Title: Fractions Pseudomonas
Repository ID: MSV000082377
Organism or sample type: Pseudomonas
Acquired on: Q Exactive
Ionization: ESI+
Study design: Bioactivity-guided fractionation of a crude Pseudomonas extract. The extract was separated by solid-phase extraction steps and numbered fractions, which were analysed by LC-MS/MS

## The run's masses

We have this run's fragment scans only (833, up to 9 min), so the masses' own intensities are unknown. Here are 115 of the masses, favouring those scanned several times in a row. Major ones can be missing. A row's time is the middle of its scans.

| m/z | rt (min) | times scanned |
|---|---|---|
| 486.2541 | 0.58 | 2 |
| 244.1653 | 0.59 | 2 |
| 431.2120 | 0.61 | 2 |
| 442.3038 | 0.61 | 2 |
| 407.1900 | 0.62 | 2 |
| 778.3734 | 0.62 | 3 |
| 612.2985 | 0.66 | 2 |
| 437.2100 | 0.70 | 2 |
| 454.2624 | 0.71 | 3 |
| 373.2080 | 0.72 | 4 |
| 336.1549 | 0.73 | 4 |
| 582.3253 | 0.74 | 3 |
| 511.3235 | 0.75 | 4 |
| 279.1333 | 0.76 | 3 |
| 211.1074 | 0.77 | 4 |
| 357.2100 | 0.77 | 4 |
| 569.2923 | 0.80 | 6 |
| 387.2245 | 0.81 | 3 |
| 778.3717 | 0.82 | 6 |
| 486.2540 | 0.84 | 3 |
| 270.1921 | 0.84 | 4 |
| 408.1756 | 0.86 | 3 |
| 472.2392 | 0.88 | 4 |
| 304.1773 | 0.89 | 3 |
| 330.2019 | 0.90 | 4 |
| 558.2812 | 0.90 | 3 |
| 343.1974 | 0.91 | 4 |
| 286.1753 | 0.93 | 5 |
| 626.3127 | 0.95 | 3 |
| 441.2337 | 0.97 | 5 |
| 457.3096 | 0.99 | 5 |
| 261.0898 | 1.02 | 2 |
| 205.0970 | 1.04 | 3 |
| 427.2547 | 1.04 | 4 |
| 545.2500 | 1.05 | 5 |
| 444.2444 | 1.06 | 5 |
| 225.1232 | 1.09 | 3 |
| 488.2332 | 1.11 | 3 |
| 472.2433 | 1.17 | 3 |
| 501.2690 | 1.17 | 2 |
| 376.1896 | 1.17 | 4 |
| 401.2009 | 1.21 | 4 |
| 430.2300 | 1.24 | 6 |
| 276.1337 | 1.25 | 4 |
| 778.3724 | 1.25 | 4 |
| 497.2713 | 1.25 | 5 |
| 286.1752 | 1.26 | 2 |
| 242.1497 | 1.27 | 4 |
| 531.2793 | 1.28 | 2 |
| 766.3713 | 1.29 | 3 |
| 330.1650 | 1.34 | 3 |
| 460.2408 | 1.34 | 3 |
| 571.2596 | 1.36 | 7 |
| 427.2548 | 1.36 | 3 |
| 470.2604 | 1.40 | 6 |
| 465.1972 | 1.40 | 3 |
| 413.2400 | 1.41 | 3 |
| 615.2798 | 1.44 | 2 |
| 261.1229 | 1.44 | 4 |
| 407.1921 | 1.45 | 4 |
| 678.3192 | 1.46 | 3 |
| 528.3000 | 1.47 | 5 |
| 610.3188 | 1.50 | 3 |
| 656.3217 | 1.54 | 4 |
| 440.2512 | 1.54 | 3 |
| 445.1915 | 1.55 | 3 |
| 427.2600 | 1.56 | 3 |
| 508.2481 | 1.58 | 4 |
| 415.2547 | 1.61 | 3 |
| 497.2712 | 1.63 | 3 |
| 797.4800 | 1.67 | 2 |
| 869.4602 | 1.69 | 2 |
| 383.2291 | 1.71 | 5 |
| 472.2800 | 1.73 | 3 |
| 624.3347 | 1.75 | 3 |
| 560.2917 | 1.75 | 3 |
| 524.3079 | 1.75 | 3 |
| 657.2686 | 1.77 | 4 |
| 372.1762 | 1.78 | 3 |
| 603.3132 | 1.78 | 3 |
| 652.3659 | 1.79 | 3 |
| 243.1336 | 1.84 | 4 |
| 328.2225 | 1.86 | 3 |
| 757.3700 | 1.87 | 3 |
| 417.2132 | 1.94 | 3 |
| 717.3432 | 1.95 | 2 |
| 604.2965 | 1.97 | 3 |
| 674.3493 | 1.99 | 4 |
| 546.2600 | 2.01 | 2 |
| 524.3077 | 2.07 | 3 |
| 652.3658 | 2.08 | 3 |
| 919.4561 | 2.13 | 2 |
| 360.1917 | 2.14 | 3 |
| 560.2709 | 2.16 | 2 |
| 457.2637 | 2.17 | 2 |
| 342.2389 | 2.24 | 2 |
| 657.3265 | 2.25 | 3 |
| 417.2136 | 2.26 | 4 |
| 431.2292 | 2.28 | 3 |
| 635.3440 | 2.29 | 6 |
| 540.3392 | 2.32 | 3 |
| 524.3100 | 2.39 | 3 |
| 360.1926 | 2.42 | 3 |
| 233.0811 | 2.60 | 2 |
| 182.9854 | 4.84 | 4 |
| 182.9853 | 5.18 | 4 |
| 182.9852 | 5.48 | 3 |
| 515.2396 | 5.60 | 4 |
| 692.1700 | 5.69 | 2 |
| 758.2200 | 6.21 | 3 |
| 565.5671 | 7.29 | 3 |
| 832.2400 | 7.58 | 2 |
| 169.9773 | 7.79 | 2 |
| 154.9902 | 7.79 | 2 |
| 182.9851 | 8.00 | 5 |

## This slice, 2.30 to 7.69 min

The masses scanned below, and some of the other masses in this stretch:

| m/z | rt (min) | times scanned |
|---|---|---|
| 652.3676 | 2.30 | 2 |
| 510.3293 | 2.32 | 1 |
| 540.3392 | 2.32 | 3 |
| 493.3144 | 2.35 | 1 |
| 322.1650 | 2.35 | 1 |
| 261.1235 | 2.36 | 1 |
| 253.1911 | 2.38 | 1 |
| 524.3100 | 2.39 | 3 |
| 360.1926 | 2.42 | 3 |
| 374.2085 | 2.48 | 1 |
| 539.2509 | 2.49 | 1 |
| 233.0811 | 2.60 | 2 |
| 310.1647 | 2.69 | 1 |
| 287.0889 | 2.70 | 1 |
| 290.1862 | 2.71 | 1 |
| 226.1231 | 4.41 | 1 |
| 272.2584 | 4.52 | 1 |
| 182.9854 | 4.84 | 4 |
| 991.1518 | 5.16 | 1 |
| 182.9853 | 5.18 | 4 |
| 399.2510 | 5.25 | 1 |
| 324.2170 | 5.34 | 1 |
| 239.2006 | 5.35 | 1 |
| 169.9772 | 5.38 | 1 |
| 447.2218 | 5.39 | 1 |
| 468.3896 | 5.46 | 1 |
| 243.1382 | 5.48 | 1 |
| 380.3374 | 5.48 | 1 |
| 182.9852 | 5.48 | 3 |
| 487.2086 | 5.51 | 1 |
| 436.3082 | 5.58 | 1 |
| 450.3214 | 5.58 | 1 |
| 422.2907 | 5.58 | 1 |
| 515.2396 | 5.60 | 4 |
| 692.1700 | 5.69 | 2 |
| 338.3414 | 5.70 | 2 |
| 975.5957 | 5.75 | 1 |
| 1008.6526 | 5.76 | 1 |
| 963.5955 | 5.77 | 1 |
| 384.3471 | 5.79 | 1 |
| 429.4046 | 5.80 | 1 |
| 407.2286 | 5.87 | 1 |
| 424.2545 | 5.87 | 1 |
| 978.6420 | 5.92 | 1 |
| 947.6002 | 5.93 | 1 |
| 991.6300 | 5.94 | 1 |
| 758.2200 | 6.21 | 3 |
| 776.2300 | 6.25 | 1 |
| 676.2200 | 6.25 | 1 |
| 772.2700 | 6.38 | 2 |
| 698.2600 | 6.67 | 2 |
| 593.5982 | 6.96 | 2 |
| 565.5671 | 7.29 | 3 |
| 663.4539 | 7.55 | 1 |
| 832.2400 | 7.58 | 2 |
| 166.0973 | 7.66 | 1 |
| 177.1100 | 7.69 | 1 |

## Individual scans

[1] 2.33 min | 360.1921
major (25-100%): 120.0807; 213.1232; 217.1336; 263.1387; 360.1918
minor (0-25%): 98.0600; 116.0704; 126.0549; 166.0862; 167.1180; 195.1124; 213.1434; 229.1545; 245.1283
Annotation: Tentatively Pro-Pro-Phe, O=C(O)C(Cc1ccccc1)NC(=O)C1CCCN1C(=O)C1CCCN1 or a related isomer (C19H25N3O4, [M+H]+). Estimated probability 0.57. Likely class: Polypeptides.
Peak assignments: 360.1918: C19H26N3O4+ (precursor); 263.1387: C14H19N2O3+ (loss of C5H7NO); 245.1283: C14H17N2O2+; 217.1336: C13H17N2O+; 213.1232: C10H17N2O3+; 195.1124: C10H15N2O2+; 166.0862: C9H12NO2+; 126.0549: C6H8NO2+; 120.0807: C8H10N+; 116.0704: C5H10NO2+; 98.0600: C5H8NO+

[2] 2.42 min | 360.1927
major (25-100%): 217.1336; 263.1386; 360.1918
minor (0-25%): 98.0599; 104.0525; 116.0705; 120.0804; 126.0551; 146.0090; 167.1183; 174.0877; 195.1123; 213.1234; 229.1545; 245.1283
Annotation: Tentatively Pro-Pro-Phe, O=C(O)C(Cc1ccccc1)NC(=O)C1CCCN1C(=O)C1CCCN1 or a related isomer (C19H25N3O4, [M+H]+). Estimated probability 0.57.
Peak assignments: 360.1918: C19H26N3O4+ (precursor); 263.1386: C14H19N2O3+ (loss of C5H7NO); 245.1283: C14H17N2O2+; 217.1336: C13H17N2O+; 195.1123: C10H15N2O2+; 126.0551: C6H8NO2+; 120.0804: C8H10N+; 116.0705: C5H10NO2+; 98.0599: C5H8NO+

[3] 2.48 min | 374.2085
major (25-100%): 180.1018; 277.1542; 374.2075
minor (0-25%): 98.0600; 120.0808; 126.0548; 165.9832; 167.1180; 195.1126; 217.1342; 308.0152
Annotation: By mass alone: 120.0808 C8H10N+. Candidate ion formulas, none certain: C20H28N3O4+ 0.27.

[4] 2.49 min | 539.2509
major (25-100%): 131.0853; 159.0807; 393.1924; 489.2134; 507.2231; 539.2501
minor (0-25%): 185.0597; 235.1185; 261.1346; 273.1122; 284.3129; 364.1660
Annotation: Precursor loses CH4O to 507.2231, C6H10O4 to 393.1924. By mass alone: 131.0853 C10H11+. Candidate ion formulas, none certain: C27H39O11+ 0.19.

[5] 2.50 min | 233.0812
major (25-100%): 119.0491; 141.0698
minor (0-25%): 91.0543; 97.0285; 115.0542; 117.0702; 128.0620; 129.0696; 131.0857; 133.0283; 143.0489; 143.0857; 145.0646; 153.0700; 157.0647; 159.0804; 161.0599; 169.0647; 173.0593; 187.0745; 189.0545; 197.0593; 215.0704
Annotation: C13H13O4+; most likely C13H12O4 as [M+H]+. No structure assigned. Estimated probability 0.90.
Peak assignments: 215.0704: C13H11O3+ (loss of H2O); 197.0593: C13H9O2+ (loss of 2 H2O); 189.0545: C11H9O3+ (loss of C2H4O); 187.0745: C12H11O2+ (loss of CH2O2); 173.0593: C11H9O2+ (loss of C2H4O2); 169.0647: C12H9O+ (loss of CH2O2 + H2O); 161.0599: C10H9O2+ (loss of C3H4O2); 159.0804: C11H11O+ (loss of C2H2O3); 145.0646: C10H9O+ (loss of C3H4O3); 141.0698: C11H9+ (loss of C2H4O4); 131.0857: C10H11+; 119.0491: C8H7O+; 117.0702: C9H9+; 97.0285: C5H5O2+; 91.0543: C7H7+
Structure candidates for C13H12O4 [M+H]+, most likely first: crassalactone D, O=C1C=CC2(CC(O)C(c3ccccc3)O2)O1, p=0.08; Goniothalenol, O=C1C=CC2OC(c3ccccc3)C(O)C2O1, p=0.06; Goniobutenolide A, O=C1C=CC(=CC(O)C(O)c2ccccc2)O1, p=0.03; something else, p=0.83

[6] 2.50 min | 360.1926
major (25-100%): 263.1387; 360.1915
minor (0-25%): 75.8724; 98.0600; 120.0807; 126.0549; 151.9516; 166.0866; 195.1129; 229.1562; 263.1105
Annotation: Tentatively Pro-Pro-Phe, O=C(O)C(Cc1ccccc1)NC(=O)C1CCCN1C(=O)C1CCCN1 or a related isomer (C19H25N3O4, [M+H]+). Estimated probability 0.54.
Peak assignments: 360.1915: C19H26N3O4+ (precursor); 263.1387: C14H19N2O3+ (loss of C5H7NO); 195.1129: C10H15N2O2+; 126.0549: C6H8NO2+; 98.0600: C5H8NO+

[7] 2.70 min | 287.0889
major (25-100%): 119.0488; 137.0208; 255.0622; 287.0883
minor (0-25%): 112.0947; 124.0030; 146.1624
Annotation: Best ion formula, uncertain: C14H16NaO5+. Estimated probability 0.73.
Peak assignments: 287.0883: C14H16NaO5+ (precursor); 255.0622: C13H12NaO4+ (loss of CH4O); 137.0208: C5H6NaO3+; 119.0488: C8H7O+

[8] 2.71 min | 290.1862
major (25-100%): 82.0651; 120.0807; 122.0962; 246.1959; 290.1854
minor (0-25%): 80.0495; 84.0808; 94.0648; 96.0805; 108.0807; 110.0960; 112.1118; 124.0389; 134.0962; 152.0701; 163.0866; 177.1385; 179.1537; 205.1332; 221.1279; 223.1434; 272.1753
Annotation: C16H24N3O2+; most likely C16H23N3O2 as [M+H]+. No structure assigned. Estimated probability 0.98.
Peak assignments: 290.1854: C16H24N3O2+ (precursor); 272.1753: C16H22N3O+ (loss of H2O); 246.1959: C15H24N3+ (loss of CO2); 205.1332: C12H17N2O+ (loss of C4H7NO); 179.1537: C11H19N2+; 177.1385: C11H17N2+; 122.0962: C8H12N+; 120.0807: C8H10N+; 110.0960: C7H12N+; 108.0807: C7H10N+; 84.0808: C5H10N+; 82.0651: C5H8N+; 80.0495: C5H6N+
Structure candidates for C16H23N3O2 [M+H]+, most likely first: O=C(O)c1cccn1CCCNCCCCn1cccc1 (in silico), p=0.10; something else, p=0.90

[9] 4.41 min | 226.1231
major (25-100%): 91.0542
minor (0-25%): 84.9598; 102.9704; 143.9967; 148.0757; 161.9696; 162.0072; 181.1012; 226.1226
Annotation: Ion formula C15H16NO+; adduct and structure open. Estimated probability 1.00.
Peak assignments: 226.1226: C15H16NO+ (precursor); 181.1012: C14H13+ (loss of CH3NO); 148.0757: C9H10NO+ (loss of C6H6); 91.0542: C7H7+

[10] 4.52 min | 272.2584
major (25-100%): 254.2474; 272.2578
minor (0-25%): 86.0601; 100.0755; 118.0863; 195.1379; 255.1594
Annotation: C16H34NO2+; most likely C16H33NO2 as [M+H]+. No structure assigned. Estimated probability 0.81.
Peak assignments: 272.2578: C16H34NO2+ (precursor); 254.2474: C16H32NO+ (loss of H2O); 100.0755: C5H10NO+; 86.0601: C4H8NO+
Structure candidates for C16H33NO2 [M+H]+, most likely first: CCCCCCCCCCCCN1CCOC(O)C1 (in silico), p=0.11; something else, p=0.89

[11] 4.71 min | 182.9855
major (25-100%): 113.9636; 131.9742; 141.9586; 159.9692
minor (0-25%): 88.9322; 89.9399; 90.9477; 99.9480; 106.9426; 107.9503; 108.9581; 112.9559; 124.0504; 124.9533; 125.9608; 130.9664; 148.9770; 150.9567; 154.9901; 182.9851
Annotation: Likely inorganic or metal-containing ion. Estimated probability 0.80.

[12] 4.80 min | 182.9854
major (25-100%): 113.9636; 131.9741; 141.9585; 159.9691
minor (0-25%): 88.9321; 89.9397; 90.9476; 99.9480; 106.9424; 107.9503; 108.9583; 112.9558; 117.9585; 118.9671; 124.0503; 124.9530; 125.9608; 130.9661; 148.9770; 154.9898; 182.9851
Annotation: Likely iron adduct ion: FeC5H7N2O2+. Estimated probability 0.91.

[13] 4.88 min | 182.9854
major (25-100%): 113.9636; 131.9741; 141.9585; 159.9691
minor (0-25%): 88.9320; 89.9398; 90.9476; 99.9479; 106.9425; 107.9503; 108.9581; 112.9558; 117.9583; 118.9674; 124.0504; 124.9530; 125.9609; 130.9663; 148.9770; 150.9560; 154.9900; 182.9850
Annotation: Likely inorganic or metal-containing ion. Estimated probability 0.80.

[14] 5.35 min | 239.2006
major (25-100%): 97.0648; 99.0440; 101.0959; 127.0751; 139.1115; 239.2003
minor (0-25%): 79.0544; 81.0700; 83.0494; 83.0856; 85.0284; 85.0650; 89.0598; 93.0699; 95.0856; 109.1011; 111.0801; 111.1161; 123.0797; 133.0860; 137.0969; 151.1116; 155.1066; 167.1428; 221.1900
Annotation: Ion formula C15H27O2+; adduct and structure open. Estimated probability 1.00.
Peak assignments: 239.2003: C15H27O2+ (precursor); 221.1900: C15H25O+ (loss of H2O); 167.1428: C11H19O+ (loss of C4H8O); 155.1066: C9H15O2+ (loss of C6H12); 151.1116: C10H15O+ (loss of C5H12O); 139.1115: C9H15O+; 127.0751: C7H11O2+; 109.1011: C8H13+; 101.0959: C6H13O+; 99.0440: C5H7O2+; 97.0648: C6H9O+; 95.0856: C7H11+; 85.0284: C4H5O2+; 83.0856: C6H11+; 83.0494: C5H7O+; 81.0700: C6H9+

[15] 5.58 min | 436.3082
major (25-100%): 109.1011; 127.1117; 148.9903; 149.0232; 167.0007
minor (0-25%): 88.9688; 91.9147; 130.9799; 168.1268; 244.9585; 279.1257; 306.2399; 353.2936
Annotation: Best ion formula, uncertain: C22H46NO5S+. Estimated probability 0.73.
Peak assignments: 279.1257: C12H23O5S+; 167.0007: C4H7O5S+; 148.9903: C4H5O4S+; 130.9799: C4H3O3S+; 127.1117: C8H15O+; 109.1011: C8H13+

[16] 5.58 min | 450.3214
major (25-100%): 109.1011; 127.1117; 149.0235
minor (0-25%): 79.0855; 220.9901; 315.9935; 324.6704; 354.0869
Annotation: C26H44NO5+; most likely C26H40O5 as [M+NH4]+. No structure assigned. Estimated probability 0.71.
Peak assignments: 149.0235: C8H5O3+; 127.1117: C8H15O+; 109.1011: C8H13+

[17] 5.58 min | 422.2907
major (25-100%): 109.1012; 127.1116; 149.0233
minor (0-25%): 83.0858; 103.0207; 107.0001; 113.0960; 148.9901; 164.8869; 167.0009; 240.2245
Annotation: Best ion formula, uncertain: C24H40NO5+. Estimated probability 0.86.
Peak assignments: 149.0233: C8H5O3+; 127.1116: C8H15O+; 113.0960: C7H13O+; 109.1012: C8H13+

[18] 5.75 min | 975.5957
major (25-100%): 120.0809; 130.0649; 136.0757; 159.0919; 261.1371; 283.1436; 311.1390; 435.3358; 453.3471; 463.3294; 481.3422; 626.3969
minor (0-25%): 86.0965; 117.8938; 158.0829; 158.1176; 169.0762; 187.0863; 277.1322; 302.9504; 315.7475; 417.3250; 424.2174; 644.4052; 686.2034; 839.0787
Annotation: By mass alone: 130.0649 C9H8N+, 120.0809 C8H10N+, 86.0965 C5H12N+.

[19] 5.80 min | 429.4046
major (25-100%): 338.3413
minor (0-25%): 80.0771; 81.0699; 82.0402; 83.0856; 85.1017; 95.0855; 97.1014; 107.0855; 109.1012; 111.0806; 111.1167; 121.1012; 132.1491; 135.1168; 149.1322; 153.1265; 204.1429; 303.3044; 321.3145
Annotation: Ion formula C25H53N2O3+; adduct and structure open. Estimated probability 0.97.
Peak assignments: 338.3413: C22H44NO+ (loss of C3H9NO2); 321.3145: C22H41O+; 303.3044: C22H39+; 97.1014: C7H13+; 83.0856: C6H11+

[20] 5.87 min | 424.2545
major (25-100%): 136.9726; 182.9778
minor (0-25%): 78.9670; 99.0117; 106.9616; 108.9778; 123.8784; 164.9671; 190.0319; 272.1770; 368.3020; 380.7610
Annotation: C20H42NO4S2+; most likely C20H38O4S2 as [M+NH4]+. No structure assigned. Estimated probability 0.90.
Peak assignments: 182.9778: C4H7O4S2+; 164.9671: C4H5O3S2+; 136.9726: C3H5O2S2+; 108.9778: C2H5OS2+; 106.9616: C2H3OS2+; 78.9670: CH3S2+
Structure candidates for C20H38O4S2 [M+NH4]+, most likely first: CCCCC(CC)COC(=O)CSSCC(=O)OCC(CC)CCCC, p=0.21; CC(C)CCCCCOC(=O)CSSCC(=O)OCCCCCC(C)C, p=0.07; octyl 2-[(2-octoxy-2-oxoethyl)disulfanyl]acetate, CCCCCCCCOC(=O)CSSCC(=O)OCCCCCCCC, p=0.04; CCCCCC(CC)OC(=O)CSSCC(=O)OC(CC)CCCCC, p=0.04; something else, p=0.64

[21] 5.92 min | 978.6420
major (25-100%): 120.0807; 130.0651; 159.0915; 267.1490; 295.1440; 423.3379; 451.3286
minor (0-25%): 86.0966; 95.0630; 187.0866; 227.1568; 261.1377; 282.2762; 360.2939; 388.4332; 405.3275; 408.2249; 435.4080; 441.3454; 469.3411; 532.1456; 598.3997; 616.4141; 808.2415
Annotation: By mass alone: 130.0651 C9H8N+, 120.0807 C8H10N+, 86.0966 C5H12N+.

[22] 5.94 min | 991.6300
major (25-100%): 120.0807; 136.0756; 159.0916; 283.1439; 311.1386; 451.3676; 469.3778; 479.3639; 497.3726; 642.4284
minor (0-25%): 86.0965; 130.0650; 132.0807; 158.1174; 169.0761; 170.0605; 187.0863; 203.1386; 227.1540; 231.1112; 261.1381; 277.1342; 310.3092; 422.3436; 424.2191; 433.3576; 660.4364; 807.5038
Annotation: By mass alone: 132.0807 C9H10N+, 130.0650 C9H8N+, 120.0807 C8H10N+, 86.0965 C5H12N+.

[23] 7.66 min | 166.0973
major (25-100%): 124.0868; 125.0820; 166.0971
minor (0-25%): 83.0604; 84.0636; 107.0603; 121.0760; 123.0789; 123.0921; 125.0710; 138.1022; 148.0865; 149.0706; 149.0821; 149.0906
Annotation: Ion formula C8H12N3O+; adduct and structure open. Estimated probability 0.99.
Peak assignments: 166.0971: C8H12N3O+ (precursor); 149.0706: C8H9N2O+ (loss of NH3); 148.0865: C8H10N3+ (loss of H2O); 125.0710: C6H9N2O+ (loss of C2H3N); 124.0868: C6H10N3+ (loss of C2H2O); 83.0604: C4H7N2+ (loss of C4H5NO)

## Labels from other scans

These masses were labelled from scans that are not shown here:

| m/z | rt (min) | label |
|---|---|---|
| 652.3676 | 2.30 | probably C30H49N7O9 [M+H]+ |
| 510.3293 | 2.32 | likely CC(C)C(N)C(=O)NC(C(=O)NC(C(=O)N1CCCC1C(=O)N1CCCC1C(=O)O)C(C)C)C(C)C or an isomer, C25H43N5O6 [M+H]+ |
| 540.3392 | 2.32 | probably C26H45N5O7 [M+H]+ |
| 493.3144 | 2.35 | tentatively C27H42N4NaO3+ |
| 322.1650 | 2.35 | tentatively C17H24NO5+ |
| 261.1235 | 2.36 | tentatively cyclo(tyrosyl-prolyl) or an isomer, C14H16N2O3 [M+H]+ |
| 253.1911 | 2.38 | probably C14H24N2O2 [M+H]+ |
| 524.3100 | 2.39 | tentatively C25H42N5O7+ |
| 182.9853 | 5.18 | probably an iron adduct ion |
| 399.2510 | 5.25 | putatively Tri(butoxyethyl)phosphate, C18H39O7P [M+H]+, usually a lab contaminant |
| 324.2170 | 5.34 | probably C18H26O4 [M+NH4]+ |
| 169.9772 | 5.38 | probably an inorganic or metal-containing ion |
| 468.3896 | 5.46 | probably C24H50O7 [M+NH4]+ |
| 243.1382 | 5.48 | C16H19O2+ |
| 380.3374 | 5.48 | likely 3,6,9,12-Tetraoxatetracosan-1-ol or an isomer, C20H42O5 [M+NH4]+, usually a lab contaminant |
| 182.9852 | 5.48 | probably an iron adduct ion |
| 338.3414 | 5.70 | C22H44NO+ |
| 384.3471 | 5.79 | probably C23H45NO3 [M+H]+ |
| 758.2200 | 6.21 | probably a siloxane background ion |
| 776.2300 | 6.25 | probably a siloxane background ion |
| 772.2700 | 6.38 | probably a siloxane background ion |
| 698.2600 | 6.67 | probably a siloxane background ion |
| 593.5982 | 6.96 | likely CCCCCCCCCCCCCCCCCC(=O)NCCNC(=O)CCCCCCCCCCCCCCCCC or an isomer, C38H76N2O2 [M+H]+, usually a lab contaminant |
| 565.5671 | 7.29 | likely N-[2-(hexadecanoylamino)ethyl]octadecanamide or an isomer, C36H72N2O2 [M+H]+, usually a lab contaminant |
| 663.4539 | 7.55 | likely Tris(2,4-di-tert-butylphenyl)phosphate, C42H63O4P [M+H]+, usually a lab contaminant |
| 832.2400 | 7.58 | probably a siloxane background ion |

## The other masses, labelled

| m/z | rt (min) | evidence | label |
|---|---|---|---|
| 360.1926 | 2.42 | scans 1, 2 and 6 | tentatively Pro-Pro-Phe or an isomer, C19H25N3O4 [M+H]+ |
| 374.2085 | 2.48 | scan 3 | no label |
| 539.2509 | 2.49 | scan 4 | no label |
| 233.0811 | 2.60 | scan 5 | probably C13H12O4 [M+H]+ |
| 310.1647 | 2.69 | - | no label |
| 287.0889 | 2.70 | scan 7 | tentatively C14H16NaO5+ |
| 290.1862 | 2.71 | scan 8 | probably C16H23N3O2 [M+H]+ |
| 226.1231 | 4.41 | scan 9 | C15H16NO+ |
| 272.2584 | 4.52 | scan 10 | probably C16H33NO2 [M+H]+ |
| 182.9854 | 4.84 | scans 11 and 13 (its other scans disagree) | probably an inorganic or metal-containing ion |
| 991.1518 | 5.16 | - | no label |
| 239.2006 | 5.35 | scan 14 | C15H27O2+ |
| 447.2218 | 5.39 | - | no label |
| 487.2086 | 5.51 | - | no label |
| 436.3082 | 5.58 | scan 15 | tentatively C22H46NO5S+ |
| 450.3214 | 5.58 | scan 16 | probably C26H40O5 [M+NH4]+ |
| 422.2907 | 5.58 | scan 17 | tentatively C24H40NO5+ |
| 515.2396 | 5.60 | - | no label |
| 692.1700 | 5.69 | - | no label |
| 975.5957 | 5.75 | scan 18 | no label |
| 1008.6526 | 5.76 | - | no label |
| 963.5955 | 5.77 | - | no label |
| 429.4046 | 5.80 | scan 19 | C25H53N2O3+ |
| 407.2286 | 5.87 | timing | probably [M+H]+ of the molecule that gives 424.2545 (C20H38O4S2) |
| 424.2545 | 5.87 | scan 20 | probably C20H38O4S2 [M+NH4]+ |
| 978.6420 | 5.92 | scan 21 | no label |
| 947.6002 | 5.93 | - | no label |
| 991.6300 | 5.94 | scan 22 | no label |
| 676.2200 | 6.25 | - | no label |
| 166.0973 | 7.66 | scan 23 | C8H12N3O+ |
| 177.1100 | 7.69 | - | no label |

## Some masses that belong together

- At 5.87 min, 2 masses probably come from one molecule, C20H38O4S2: 424.2545 [M+NH4]+ and 407.2286 [M+H]+.